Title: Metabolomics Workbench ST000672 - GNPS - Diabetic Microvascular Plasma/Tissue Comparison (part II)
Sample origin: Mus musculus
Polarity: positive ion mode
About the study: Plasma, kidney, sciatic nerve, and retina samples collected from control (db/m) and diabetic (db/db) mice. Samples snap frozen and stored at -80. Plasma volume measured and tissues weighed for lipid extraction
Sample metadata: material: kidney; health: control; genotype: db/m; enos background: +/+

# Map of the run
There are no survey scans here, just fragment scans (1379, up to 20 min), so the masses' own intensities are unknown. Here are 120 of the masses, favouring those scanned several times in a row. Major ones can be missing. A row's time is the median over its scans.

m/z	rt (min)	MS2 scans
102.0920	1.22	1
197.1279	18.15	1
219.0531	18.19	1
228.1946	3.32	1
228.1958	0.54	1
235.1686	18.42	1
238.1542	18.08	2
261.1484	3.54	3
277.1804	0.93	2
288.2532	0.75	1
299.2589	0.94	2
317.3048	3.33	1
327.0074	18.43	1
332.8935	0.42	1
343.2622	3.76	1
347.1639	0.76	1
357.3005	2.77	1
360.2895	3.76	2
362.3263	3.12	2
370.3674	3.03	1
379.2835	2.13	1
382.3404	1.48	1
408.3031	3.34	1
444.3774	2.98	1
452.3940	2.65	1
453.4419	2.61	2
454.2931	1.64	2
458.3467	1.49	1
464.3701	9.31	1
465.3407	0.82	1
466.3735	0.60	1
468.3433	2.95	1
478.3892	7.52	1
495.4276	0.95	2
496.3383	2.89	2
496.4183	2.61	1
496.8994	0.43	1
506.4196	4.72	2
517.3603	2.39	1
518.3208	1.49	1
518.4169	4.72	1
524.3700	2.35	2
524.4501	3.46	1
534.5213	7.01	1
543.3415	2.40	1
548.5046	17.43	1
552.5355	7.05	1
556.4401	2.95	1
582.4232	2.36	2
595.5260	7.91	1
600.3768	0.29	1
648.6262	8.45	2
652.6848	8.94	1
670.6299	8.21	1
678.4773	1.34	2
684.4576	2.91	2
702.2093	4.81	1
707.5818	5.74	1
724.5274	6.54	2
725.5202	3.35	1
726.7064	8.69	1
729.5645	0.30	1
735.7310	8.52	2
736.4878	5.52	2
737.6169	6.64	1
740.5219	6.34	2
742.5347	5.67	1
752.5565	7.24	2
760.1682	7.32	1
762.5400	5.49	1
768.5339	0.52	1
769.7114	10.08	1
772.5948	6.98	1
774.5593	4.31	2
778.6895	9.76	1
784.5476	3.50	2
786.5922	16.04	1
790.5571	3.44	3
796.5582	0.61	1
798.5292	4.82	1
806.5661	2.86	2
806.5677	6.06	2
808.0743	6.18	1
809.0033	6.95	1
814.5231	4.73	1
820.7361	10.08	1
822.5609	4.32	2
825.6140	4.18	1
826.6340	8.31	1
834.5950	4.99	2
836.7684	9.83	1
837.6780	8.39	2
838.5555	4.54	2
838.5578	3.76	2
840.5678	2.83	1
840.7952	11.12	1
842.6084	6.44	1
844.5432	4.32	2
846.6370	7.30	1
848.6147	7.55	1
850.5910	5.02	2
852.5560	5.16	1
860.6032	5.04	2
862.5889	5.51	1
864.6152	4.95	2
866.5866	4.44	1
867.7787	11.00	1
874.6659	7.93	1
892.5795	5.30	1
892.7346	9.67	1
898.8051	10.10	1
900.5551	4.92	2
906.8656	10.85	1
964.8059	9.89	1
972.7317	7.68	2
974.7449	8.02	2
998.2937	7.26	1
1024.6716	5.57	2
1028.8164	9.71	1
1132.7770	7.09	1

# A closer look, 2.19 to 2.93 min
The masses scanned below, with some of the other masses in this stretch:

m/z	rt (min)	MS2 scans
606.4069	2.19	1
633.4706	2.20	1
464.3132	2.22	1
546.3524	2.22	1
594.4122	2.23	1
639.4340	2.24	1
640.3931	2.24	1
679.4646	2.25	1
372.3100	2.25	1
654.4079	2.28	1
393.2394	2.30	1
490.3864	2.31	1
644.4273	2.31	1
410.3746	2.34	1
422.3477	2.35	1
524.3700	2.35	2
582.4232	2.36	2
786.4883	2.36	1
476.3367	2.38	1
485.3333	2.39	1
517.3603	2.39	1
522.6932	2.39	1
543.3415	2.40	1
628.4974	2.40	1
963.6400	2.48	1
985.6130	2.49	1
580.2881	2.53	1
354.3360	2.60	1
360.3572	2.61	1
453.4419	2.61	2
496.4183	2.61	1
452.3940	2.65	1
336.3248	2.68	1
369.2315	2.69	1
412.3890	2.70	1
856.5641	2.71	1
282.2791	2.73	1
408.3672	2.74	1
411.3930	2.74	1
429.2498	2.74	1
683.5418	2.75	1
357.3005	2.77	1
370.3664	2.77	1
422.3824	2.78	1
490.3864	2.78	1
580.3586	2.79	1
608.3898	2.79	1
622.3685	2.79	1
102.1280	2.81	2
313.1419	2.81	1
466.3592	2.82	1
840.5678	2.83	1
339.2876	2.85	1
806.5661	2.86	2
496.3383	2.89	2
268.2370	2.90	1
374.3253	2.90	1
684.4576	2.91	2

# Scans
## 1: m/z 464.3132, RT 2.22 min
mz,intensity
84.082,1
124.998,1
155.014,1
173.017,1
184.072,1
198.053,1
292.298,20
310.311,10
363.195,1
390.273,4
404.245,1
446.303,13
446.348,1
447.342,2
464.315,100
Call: [M+H]+ of LPE O-18:2, C23H46NO6P.
Peak formulas, by exact mass:
- 292.298 C20H38N+
- 310.311 C20H40NO+
- 363.195 C17H32O6P+
- 446.303 C23H45NO5P+
- 464.315 C23H47NO6P+ precursor

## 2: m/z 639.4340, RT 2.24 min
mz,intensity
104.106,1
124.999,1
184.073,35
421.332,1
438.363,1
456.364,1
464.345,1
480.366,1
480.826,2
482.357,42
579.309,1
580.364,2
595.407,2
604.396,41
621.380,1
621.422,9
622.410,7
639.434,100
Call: Best ion formula, uncertain: C31H64N2O9P+.
Peak formulas, by exact mass:
- 580.364 C28H55NO9P+
- 604.396 C31H59NO8P+
- 621.422 C31H62N2O8P+
- 622.410 C31H61NO9P+
- 639.434 C31H64N2O9P+ precursor

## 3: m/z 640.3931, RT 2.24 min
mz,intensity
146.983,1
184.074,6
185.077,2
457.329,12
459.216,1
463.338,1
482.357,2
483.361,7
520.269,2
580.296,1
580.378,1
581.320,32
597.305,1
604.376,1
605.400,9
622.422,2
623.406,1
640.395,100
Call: [M+Na]+ of PC 24:2, C32H60NO8P.
Peak formulas, by exact mass:
- 581.320 C29H51NaO8P+
- 640.395 C32H60NNaO8P+ precursor

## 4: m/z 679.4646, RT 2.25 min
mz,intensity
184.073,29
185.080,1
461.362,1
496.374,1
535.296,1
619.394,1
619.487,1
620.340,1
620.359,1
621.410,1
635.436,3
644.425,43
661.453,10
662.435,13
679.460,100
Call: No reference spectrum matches. Candidate ion formulas, none certain: C39H64N2NaO6+, score 0.61; C36H68KN2O7+, score 0.08. The first would be C39H64N2O6 as [M+Na]+. Assuming C39H64N2NaO6+: fragments: 662.435 C39H61NNaO6+, 661.453 C39H62N2NaO5+, 635.436 C37H60N2NaO5+.

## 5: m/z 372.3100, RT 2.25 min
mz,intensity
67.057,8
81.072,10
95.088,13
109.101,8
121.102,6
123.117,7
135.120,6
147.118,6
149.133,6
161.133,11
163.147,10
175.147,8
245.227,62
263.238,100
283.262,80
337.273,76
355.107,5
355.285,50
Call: The ion is C21H42NO4+.
Peak formulas, by exact mass:
- 109.101 C8H13+
- 121.102 C9H13+
- 123.117 C9H15+
- 147.118 C11H15+
- 149.133 C11H17+
- 161.133 C12H17+
- 163.147 C12H19+
- 175.147 C13H19+
- 245.227 C18H29+
- 263.238 C18H31O+
- 283.262 C18H35O2+
- 337.273 C21H37O3+
- 355.285 C21H39O4+

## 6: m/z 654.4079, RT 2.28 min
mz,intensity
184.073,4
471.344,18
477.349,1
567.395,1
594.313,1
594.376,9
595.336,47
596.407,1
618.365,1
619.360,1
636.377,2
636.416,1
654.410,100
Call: Ion C33H62NNaO8P+, likely [M+Na]+ of C33H62NO8P; structure open.
Peak formulas, by exact mass:
- 595.336 C30H53NaO8P+
- 654.410 C33H62NNaO8P+ precursor

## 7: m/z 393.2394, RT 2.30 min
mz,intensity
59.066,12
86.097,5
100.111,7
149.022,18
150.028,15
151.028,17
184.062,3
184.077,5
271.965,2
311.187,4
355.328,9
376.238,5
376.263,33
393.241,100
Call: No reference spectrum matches. No confident formula. Low-mass fragments fit 100.111 C6H14N+, 86.097 C5H12N+.

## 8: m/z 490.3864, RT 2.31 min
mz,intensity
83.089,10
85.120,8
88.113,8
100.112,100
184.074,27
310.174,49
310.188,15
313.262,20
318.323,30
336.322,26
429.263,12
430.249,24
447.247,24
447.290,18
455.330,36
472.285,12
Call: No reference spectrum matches. No confident formula. Low-mass fragments fit 100.112 C6H14N+, 88.113 C5H14N+.

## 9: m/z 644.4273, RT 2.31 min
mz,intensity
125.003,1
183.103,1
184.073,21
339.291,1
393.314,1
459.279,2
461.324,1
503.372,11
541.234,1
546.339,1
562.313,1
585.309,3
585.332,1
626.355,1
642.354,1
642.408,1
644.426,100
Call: PC 26:3, C34H62NO8P, [M+H]+; phosphatidylcholine by its class-specific fragments. Only the total of carbons and double bonds is known.
Peak formulas, by exact mass:
- 183.103 C10H15O3+
- 339.291 C21H39O3+
- 393.314 C21H46O4P+
- 461.324 C28H45O5+
- 503.372 C31H51O5+
- 644.426 C34H63NO8P+ precursor

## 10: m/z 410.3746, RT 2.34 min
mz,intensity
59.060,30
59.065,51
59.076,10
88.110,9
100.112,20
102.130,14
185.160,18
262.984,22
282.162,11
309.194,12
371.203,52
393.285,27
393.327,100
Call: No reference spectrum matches. No confident formula. Low-mass fragments fit 100.112 C6H14N+, 59.060 C2H7N2+.

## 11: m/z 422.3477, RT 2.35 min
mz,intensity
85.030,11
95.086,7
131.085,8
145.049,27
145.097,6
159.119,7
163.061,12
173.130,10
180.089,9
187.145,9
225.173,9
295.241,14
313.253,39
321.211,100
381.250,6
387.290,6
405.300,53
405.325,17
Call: Best ion formula, uncertain: C22H48NO6+. Some main peaks are unassigned, so the spectrum may be mixed.

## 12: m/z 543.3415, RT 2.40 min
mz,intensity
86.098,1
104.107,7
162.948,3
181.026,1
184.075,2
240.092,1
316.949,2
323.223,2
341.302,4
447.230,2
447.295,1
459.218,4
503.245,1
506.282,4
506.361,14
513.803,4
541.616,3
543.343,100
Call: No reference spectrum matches. No confident formula. Low-mass fragments fit 104.107 C5H14NO+, 86.098 C5H12N+. Possible markers: 104.107 (choline).

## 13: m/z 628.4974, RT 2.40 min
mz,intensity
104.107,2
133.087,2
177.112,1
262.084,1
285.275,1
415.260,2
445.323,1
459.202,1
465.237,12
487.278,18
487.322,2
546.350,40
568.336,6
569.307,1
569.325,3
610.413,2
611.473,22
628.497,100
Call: Best ion formula, uncertain: C32H70NO10+.

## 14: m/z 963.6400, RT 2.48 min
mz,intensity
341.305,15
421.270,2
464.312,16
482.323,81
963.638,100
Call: The ion is C46H97N2O14P2+. Class: Glycerophospholipids.
Peak formulas, by exact mass:
- 341.305 C21H41O3+
- 963.638 C46H97N2O14P2+ precursor

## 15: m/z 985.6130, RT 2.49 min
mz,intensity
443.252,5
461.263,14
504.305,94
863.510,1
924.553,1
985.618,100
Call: Best ion formula, uncertain: C46H96N2NaO14P2+. Another ion of the same compound would help confirm this.

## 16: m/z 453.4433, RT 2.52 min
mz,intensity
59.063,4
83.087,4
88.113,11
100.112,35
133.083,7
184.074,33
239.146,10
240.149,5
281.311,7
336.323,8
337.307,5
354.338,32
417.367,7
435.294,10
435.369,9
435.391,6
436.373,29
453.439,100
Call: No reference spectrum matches. No confident formula. Low-mass fragments fit 100.112 C6H14N+, 88.113 C5H14N+.

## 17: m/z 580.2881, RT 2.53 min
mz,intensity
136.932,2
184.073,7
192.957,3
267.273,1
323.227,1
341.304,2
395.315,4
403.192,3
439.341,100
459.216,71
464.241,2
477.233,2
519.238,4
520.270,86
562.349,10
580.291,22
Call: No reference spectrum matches. Candidate ion formulas, none certain: C28H47NNaO8S+, score 0.21. Neutral losses: C2H4O2 to 520.270.

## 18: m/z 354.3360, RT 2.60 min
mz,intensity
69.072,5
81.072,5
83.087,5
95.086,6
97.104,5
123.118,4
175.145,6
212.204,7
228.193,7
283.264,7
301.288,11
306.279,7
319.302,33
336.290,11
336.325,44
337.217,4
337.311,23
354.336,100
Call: The ion is C22H44NO2+.
Peak formulas, by exact mass:
- 95.086 C7H11+
- 123.118 C9H15+
- 283.264 C18H35O2+
- 301.288 C22H37+
- 306.279 C20H36NO+
- 319.302 C22H39O+
- 336.325 C22H42NO+
- 337.311 C22H41O2+
- 354.336 C22H44NO2+ precursor

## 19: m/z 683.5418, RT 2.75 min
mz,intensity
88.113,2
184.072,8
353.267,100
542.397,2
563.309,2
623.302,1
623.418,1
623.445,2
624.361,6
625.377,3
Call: Best ion formula, uncertain: C38H76NaO8+. A better scan would help confirm this.

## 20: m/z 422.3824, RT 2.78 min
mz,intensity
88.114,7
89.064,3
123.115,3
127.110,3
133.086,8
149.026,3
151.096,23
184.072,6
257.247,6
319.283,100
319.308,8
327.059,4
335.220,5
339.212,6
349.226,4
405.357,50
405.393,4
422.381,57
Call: Ion C23H52NO5+, likely [M+NH4]+ of C23H48O5; structure open.
Peak formulas, by exact mass:
- 151.096 C6H15O4+
- 319.283 C18H39O4+
- 405.357 C23H49O5+
- 422.381 C23H52NO5+ precursor

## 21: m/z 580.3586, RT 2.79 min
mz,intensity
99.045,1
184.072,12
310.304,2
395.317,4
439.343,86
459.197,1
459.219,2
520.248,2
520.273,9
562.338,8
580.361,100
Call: The ion is C28H55NO9P+. Class: Glycerophospholipids.
Peak formulas, by exact mass:
- 395.317 C24H43O4+
- 439.343 C26H47O5+
- 580.361 C28H55NO9P+ precursor

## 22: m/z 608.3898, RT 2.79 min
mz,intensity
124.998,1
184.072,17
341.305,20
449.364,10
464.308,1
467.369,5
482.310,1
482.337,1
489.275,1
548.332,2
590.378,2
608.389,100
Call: The ion is C30H59NO9P+. Class: Glycerophospholipids.
Peak formulas, by exact mass:
- 341.305 C21H41O3+
- 449.364 C28H49O4+
- 467.369 C28H52O3P+
- 548.332 C27H51NO8P+
- 590.378 C30H57NO8P+
- 608.389 C30H59NO9P+ precursor

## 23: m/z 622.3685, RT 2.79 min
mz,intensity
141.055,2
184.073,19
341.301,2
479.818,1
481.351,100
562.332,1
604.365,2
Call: The ion is C30H57NO10P+. Class: Glycerophospholipids.
Peak formulas, by exact mass:
- 481.351 C28H49O6+

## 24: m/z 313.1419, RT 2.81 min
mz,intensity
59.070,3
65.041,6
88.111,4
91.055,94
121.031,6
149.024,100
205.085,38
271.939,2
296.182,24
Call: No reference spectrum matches. Candidate ion formulas, none certain: C19H21O4+, score 0.80. The first would be C19H20O4 as [M+H]+. Assuming C19H21O4+: fragments: 205.085 C12H13O3+, 149.024 C8H5O3+, 91.055 C7H7+.

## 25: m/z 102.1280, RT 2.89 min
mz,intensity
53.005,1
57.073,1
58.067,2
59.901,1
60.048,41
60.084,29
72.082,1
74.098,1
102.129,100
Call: Best ion formula, uncertain: C6H16N+.

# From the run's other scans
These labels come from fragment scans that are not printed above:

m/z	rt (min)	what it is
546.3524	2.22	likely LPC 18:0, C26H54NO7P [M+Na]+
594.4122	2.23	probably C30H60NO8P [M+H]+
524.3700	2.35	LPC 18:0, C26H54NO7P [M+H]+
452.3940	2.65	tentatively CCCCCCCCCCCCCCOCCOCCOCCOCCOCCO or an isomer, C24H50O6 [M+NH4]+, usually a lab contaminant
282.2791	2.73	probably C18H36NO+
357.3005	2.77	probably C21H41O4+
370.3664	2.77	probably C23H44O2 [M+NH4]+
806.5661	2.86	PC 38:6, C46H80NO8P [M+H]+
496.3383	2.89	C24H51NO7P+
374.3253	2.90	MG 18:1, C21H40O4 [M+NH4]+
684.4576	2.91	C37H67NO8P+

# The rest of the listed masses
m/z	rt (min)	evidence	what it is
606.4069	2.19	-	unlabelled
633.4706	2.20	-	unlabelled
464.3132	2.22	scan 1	LPE O-18:2, C23H46NO6P [M+H]+
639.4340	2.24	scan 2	tentatively C31H64N2O9P+
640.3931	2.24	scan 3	PC 24:2, C32H60NO8P [M+Na]+
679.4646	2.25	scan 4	unlabelled
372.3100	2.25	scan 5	C21H42NO4+
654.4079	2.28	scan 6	probably C33H62NO8P [M+Na]+
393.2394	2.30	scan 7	unlabelled
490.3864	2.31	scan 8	unlabelled
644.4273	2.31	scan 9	PC 26:3, C34H62NO8P [M+H]+
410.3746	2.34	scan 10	unlabelled
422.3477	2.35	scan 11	tentatively C22H48NO6+ (the spectrum may be mixed)
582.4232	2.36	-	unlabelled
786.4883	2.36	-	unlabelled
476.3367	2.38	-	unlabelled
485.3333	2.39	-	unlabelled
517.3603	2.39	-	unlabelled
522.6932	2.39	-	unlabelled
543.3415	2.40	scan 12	unlabelled
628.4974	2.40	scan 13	tentatively C32H70NO10+
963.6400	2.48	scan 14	C46H97N2O14P2+
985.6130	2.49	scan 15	tentatively C46H96N2NaO14P2+
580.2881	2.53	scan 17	unlabelled
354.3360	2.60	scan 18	C22H44NO2+
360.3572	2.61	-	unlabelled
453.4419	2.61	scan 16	unlabelled
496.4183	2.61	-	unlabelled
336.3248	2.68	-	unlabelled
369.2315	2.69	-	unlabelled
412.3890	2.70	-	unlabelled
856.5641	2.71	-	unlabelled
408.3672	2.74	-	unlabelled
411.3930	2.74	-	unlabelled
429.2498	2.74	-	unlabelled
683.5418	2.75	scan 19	tentatively C38H76NaO8+
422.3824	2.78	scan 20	probably C23H48O5 [M+NH4]+
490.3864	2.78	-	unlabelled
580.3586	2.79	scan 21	C28H55NO9P+
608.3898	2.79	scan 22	C30H59NO9P+
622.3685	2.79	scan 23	C30H57NO10P+
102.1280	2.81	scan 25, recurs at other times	tentatively C6H16N+ (perhaps background, or a peak's tail)
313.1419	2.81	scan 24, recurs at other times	unlabelled (perhaps background, or a peak's tail)
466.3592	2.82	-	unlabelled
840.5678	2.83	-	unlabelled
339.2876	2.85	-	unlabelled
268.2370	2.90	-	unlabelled